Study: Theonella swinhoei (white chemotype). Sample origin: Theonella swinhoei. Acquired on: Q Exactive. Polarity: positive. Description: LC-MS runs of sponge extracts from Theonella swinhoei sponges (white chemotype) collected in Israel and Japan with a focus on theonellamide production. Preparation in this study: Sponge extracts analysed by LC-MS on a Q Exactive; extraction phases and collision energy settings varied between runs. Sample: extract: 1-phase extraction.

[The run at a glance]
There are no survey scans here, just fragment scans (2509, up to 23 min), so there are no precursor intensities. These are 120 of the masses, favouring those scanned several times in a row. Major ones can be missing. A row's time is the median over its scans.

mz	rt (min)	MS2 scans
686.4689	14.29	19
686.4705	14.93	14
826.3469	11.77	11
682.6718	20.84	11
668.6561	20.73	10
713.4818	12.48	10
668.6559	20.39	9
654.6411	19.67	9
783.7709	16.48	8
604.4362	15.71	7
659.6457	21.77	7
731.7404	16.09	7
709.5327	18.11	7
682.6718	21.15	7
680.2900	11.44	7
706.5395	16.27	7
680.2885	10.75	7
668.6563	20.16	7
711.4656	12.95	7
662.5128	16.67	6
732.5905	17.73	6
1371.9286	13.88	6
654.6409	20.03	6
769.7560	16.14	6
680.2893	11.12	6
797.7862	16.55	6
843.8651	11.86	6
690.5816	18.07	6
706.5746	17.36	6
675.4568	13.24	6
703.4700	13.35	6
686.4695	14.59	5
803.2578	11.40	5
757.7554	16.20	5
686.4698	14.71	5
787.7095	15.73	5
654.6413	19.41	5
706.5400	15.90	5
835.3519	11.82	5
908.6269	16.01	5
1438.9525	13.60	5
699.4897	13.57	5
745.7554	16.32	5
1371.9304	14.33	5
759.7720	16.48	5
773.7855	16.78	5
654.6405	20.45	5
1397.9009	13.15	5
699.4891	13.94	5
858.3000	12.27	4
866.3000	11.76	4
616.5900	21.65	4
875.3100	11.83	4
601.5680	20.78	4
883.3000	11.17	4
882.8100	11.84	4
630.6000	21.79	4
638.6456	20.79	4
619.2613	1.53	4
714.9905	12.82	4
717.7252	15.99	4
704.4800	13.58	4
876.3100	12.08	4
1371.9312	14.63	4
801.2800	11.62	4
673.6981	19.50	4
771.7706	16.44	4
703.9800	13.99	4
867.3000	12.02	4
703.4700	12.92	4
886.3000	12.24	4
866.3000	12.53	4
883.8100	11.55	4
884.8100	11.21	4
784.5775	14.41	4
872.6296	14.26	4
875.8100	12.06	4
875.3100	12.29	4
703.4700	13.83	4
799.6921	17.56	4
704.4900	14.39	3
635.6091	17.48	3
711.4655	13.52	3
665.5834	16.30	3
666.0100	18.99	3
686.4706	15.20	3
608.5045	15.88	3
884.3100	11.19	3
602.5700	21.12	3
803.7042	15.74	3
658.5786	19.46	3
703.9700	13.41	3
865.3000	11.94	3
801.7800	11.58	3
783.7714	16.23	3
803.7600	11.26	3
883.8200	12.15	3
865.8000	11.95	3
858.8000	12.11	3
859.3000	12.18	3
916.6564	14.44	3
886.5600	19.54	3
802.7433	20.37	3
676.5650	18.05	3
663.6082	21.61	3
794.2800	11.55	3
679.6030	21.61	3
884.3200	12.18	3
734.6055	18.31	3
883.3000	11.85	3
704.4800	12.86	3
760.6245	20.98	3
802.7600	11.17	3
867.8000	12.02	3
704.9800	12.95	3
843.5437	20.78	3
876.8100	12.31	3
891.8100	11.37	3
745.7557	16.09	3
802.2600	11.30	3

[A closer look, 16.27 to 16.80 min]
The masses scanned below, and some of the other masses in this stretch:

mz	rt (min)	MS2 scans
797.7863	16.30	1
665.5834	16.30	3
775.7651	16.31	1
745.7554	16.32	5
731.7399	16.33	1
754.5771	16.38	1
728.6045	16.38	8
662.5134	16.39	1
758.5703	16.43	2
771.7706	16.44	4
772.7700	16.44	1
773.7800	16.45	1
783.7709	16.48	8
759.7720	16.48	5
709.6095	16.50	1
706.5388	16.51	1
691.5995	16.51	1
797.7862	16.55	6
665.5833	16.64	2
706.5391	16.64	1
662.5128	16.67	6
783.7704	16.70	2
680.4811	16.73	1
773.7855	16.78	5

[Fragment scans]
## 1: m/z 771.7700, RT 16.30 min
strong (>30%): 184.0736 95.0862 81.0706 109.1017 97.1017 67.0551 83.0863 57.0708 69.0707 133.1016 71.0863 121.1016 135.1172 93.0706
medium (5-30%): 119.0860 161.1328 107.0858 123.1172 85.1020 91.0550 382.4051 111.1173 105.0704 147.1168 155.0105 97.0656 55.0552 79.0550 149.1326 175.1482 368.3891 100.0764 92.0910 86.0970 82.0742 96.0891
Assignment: By mass alone: 161.1328 C12H17+, 149.1326 C11H17+, 147.1168 C11H15+, 133.1016 C10H13+, 123.1172 C9H15+, 119.0860 C9H11+, 111.1173 C8H15+, 109.1017 C8H13+, 107.0858 C8H11+, 105.0704 C8H9+, 100.0764 C5H10NO+, 97.1017 C7H13+, 97.0656 C6H9O+, 95.0862 C7H11+, 93.0706 C7H9+, 91.0550 C7H7+, 86.0970 C5H12N+, 85.1020 C6H13+, 83.0863 C6H11+, 81.0706 C6H9+, 79.0550 C6H7+, 71.0863 C5H11+, 69.0707 C5H9+, 67.0551 C5H7+, 57.0708 C4H9+.

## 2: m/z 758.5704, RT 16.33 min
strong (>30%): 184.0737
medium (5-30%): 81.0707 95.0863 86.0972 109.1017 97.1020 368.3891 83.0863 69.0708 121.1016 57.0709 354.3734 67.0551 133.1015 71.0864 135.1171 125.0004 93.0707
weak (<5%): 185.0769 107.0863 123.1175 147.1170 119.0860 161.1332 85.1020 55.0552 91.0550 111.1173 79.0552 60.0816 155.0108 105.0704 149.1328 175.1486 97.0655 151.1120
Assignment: Lipid: PC 34:2 (C42H80NO8P, [M+H]+).
Peak assignments: 368.3891 = C24H50NO+; 354.3734 = C23H48NO+; 184.0737 = C5H15NO4P+; 147.1170 = C11H15+; 133.1015 = C10H13+; 125.0004 = C2H6O4P+; 123.1175 = C9H15+; 119.0860 = C9H11+; 109.1017 = C8H13+; 107.0863 = C8H11+; 97.1020 = C7H13+; 95.0863 = C7H11+; 93.0707 = C7H9+; 86.0972 = C5H12N+; 83.0863 = C6H11+; 81.0707 = C6H9+; 71.0864 = C5H11+; 69.0708 = C5H9+; 67.0551 = C5H7+; 57.0709 = C4H9+

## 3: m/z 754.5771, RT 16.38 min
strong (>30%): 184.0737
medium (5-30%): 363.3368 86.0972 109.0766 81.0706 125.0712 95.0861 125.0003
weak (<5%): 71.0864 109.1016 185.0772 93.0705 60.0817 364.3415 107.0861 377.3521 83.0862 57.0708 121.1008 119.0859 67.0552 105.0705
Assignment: The ion is best explained as C43H81NO7P+.
Peak assignments: 184.0737 = C5H15NO4P+; 125.0003 = C2H6O4P+; 109.1016 = C8H13+; 95.0861 = C7H11+; 93.0705 = C7H9+; 86.0972 = C5H12N+; 81.0706 = C6H9+; 71.0864 = C5H11+

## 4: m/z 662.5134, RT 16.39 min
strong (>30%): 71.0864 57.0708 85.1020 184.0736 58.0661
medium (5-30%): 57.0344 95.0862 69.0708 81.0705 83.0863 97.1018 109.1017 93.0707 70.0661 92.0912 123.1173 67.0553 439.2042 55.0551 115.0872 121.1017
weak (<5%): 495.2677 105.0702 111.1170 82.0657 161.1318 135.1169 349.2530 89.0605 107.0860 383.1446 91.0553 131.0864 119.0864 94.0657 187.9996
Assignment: Level 3: PC O-28:1 | C36H72NO7P | [M+H]+.
Peak assignments: 184.0736 = C5H15NO4P+; 123.1173 = C9H15+; 111.1170 = C8H15+; 109.1017 = C8H13+; 105.0702 = C8H9+; 97.1018 = C7H13+; 95.0862 = C7H11+; 93.0707 = C7H9+; 85.1020 = C6H13+; 83.0863 = C6H11+; 82.0657 = C5H8N+; 81.0705 = C6H9+; 71.0864 = C5H11+; 70.0661 = C4H8N+; 69.0708 = C5H9+; 67.0553 = C5H7+; 58.0661 = C3H8N+; 57.0708 = C4H9+; 57.0344 = C3H5O+; 55.0551 = C4H7+

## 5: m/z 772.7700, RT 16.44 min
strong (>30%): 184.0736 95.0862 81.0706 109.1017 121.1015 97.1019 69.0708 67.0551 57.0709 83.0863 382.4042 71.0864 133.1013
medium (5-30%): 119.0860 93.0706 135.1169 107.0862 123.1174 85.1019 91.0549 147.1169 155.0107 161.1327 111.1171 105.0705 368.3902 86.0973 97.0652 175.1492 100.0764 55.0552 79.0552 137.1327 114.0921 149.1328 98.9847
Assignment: By mass alone: 161.1327 C12H17+, 149.1328 C11H17+, 147.1169 C11H15+, 137.1327 C10H17+, 133.1013 C10H13+, 123.1174 C9H15+, 119.0860 C9H11+, 114.0921 C6H12NO+, 111.1171 C8H15+, 109.1017 C8H13+, 107.0862 C8H11+, 105.0705 C8H9+, 100.0764 C5H10NO+, 97.1019 C7H13+, 97.0652 C6H9O+, 95.0862 C7H11+, 93.0706 C7H9+, 91.0549 C7H7+, 86.0973 C5H12N+, 85.1019 C6H13+, 83.0863 C6H11+, 81.0706 C6H9+, 79.0552 C6H7+, 71.0864 C5H11+, 69.0708 C5H9+, 67.0551 C5H7+.

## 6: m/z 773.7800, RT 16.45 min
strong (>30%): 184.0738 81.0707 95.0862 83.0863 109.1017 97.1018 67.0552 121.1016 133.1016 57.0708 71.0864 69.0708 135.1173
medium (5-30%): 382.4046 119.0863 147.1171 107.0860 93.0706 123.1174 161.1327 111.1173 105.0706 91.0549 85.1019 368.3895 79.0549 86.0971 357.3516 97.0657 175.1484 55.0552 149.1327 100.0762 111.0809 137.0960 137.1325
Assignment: By mass alone: 161.1327 C12H17+, 149.1327 C11H17+, 147.1171 C11H15+, 137.1325 C10H17+, 133.1016 C10H13+, 123.1174 C9H15+, 119.0863 C9H11+, 111.1173 C8H15+, 111.0809 C7H11O+, 109.1017 C8H13+, 107.0860 C8H11+, 105.0706 C8H9+, 100.0762 C5H10NO+, 97.1018 C7H13+, 97.0657 C6H9O+, 95.0862 C7H11+, 93.0706 C7H9+, 91.0549 C7H7+, 86.0971 C5H12N+, 85.1019 C6H13+, 83.0863 C6H11+, 81.0707 C6H9+, 79.0549 C6H7+, 71.0864 C5H11+, 69.0708 C5H9+, 67.0552 C5H7+.

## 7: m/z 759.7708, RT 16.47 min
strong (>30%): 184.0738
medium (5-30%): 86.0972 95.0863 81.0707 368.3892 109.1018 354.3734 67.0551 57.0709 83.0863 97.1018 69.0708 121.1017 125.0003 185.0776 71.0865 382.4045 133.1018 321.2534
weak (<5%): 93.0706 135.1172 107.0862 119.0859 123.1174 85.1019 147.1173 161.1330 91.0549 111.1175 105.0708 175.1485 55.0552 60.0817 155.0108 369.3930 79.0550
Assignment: By mass alone: 133.1018 C10H13+, 109.1018 C8H13+, 97.1018 C7H13+, 95.0863 C7H11+, 86.0972 C5H12N+, 83.0863 C6H11+, 81.0707 C6H9+, 71.0865 C5H11+, 69.0708 C5H9+, 67.0551 C5H7+.

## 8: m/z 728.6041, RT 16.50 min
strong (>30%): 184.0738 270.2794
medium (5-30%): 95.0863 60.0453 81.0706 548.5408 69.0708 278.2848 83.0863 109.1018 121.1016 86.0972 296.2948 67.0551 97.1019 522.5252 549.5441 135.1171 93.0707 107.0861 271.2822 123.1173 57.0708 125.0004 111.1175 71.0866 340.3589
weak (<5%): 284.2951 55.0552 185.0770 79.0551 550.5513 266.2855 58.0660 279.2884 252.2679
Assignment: By mass alone: 123.1173 C9H15+, 111.1175 C8H15+, 109.1018 C8H13+, 107.0861 C8H11+, 97.1019 C7H13+, 95.0863 C7H11+, 93.0707 C7H9+, 86.0972 C5H12N+, 83.0863 C6H11+, 81.0706 C6H9+, 69.0708 C5H9+, 67.0551 C5H7+, 60.0453 C2H6NO+, 57.0708 C4H9+.

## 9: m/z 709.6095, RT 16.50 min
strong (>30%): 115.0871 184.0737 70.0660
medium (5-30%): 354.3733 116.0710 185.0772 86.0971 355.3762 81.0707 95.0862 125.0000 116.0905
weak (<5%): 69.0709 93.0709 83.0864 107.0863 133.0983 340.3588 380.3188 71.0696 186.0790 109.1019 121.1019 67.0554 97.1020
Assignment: By mass alone: 116.0710 C5H10NO2+, 115.0871 C5H11N2O+, 95.0862 C7H11+, 86.0971 C5H12N+, 81.0707 C6H9+, 70.0660 C4H8N+.

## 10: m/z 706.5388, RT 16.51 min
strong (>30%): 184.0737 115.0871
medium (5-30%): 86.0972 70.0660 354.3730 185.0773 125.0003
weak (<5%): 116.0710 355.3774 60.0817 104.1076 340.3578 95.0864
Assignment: PC 30:0, C38H76NO8P, [M+H]+; phosphatidylcholine by its class-specific fragments. Only the total of carbons and double bonds is known.
Peak assignments: 354.3730 = C23H48NO+; 184.0737 = C5H15NO4P+; 125.0003 = C2H6O4P+; 116.0710 = C5H10NO2+; 86.0972 = C5H12N+; 70.0660 = C4H8N+

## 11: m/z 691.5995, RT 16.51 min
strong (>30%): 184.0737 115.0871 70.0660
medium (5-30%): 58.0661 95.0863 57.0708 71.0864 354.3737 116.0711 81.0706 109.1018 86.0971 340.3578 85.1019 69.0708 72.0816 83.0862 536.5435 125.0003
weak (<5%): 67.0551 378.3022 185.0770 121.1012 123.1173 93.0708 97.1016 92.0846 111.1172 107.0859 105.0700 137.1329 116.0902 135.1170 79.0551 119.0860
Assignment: By mass alone: 116.0711 C5H10NO2+, 115.0871 C5H11N2O+, 109.1018 C8H13+, 95.0863 C7H11+, 86.0971 C5H12N+, 85.1019 C6H13+, 83.0862 C6H11+, 81.0706 C6H9+, 72.0816 C4H10N+, 71.0864 C5H11+, 70.0660 C4H8N+, 69.0708 C5H9+, 58.0661 C3H8N+, 57.0708 C4H9+.

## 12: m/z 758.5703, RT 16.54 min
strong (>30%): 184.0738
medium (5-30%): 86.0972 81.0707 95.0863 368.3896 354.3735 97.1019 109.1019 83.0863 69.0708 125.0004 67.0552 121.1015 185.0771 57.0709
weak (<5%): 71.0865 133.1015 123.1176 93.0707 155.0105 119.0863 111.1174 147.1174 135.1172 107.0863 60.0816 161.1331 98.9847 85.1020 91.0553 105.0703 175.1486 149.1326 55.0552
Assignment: Lipid: PC 34:2 (C42H80NO8P, [M+H]+). Sum composition; the individual chains are not resolved.
Peak assignments: 368.3896 = C24H50NO+; 354.3735 = C23H48NO+; 184.0738 = C5H15NO4P+; 133.1015 = C10H13+; 125.0004 = C2H6O4P+; 109.1019 = C8H13+; 97.1019 = C7H13+; 95.0863 = C7H11+; 86.0972 = C5H12N+; 83.0863 = C6H11+; 81.0707 = C6H9+; 71.0865 = C5H11+; 69.0708 = C5H9+; 67.0552 = C5H7+; 57.0709 = C4H9+

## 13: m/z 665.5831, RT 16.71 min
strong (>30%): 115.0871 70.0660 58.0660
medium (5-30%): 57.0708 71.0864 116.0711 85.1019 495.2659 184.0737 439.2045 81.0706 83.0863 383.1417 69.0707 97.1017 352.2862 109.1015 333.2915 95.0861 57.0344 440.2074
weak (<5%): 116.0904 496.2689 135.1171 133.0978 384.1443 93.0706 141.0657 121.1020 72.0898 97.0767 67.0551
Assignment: Ion C40H77N2O5+, likely [M+H]+ of C40H76N2O5; structure open. Estimated probability 0.98. Class: Carboxylic acids and derivatives.
Peak assignments: 352.2862 = C21H38NO3+; 333.2915 = C21H37N2O+; 133.0978 = C5H13N2O2+; 116.0711 = C5H10NO2+; 115.0871 = C5H11N2O+; 109.1015 = C8H13+; 97.1017 = C7H13+; 95.0861 = C7H11+; 85.1019 = C6H13+; 83.0863 = C6H11+; 81.0706 = C6H9+; 71.0864 = C5H11+; 70.0660 = C4H8N+; 69.0707 = C5H9+; 58.0660 = C3H8N+; 57.0708 = C4H9+; 57.0344 = C3H5O+
Chance of each structure for C40H76N2O5 [M+H]+: CCCCCCCCCC=CCCCCCCCC(=O)OC(CCCCCCCC)CCCCCCC(=O)NC(CCCN)C(=O)O, p=0.08; CCCCCCCCCCCCCC(CC(=O)NC(CCCN)C(=O)O)OC(=O)CCCCCCCCCC1CC1CCCCCC, p=0.05; none of these, p=0.87

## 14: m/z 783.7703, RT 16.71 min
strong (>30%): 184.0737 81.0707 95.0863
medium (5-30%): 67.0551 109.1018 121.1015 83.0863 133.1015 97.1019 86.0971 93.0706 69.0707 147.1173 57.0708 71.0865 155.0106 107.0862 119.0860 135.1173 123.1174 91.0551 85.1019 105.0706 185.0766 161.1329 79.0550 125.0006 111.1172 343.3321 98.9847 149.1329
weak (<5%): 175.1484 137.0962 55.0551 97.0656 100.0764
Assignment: By mass alone: 161.1329 C12H17+, 149.1329 C11H17+, 147.1173 C11H15+, 133.1015 C10H13+, 123.1174 C9H15+, 119.0860 C9H11+, 111.1172 C8H15+, 109.1018 C8H13+, 107.0862 C8H11+, 105.0706 C8H9+, 97.1019 C7H13+, 95.0863 C7H11+, 93.0706 C7H9+, 91.0551 C7H7+, 86.0971 C5H12N+, 85.1019 C6H13+, 83.0863 C6H11+, 81.0707 C6H9+, 79.0550 C6H7+, 71.0865 C5H11+, 69.0707 C5H9+, 67.0551 C5H7+, 57.0708 C4H9+.

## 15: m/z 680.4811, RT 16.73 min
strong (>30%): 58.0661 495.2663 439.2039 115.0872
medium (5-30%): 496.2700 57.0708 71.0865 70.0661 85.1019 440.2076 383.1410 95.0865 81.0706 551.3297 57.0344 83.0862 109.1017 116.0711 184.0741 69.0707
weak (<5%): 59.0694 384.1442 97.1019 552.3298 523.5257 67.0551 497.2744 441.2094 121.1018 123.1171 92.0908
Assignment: Best ion formula, uncertain: C42H67NO4P+. This ion alone may not settle the call. Estimated probability 0.67.
Peak assignments: 551.3297 = C34H48O4P+ loss of C8H19N; 495.2663 = C30H40O4P+ loss of C12H27N; 439.2039 = C26H32O4P+; 383.1410 = C22H24O4P+; 184.0741 = C5H15NO4P+; 109.1017 = C8H13+; 97.1019 = C7H13+; 95.0865 = C7H11+; 85.1019 = C6H13+; 83.0862 = C6H11+; 81.0706 = C6H9+; 71.0865 = C5H11+; 69.0707 = C5H9+; 57.0708 = C4H9+; 57.0344 = C3H5O+

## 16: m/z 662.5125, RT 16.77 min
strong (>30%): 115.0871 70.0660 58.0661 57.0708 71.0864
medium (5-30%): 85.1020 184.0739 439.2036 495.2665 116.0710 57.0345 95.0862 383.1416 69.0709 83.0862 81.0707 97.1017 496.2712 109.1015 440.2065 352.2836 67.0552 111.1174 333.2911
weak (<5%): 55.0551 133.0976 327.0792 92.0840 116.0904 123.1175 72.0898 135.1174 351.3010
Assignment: By mass alone: 116.0710 C5H10NO2+, 115.0871 C5H11N2O+, 111.1174 C8H15+, 109.1015 C8H13+, 97.1017 C7H13+, 95.0862 C7H11+, 85.1020 C6H13+, 83.0862 C6H11+, 81.0707 C6H9+, 71.0864 C5H11+, 70.0660 C4H8N+, 69.0709 C5H9+, 67.0552 C5H7+, 58.0661 C3H8N+.

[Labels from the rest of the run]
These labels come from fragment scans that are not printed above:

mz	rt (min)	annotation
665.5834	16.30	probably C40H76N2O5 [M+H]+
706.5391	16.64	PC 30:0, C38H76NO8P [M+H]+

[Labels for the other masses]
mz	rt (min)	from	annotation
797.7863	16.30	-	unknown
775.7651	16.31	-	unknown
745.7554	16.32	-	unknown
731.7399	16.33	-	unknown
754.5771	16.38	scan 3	C43H81NO7P+
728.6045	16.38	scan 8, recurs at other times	unknown (perhaps background, or a peak's tail)
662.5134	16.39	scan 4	PC O-28:1, C36H72NO7P [M+H]+
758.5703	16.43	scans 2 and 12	PC 34:2, C42H80NO8P [M+H]+
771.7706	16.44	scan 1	unknown
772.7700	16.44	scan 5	unknown
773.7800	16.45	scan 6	unknown
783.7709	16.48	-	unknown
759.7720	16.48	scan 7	unknown
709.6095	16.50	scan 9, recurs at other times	unknown (perhaps background, or a peak's tail)
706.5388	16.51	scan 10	PC 30:0, C38H76NO8P [M+H]+
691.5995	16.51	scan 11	unknown
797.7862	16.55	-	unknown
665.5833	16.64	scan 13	probably C40H76N2O5 [M+H]+
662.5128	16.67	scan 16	unknown
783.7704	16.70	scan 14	unknown
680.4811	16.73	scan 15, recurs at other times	tentatively C42H67NO4P+ (perhaps background, or a peak's tail)
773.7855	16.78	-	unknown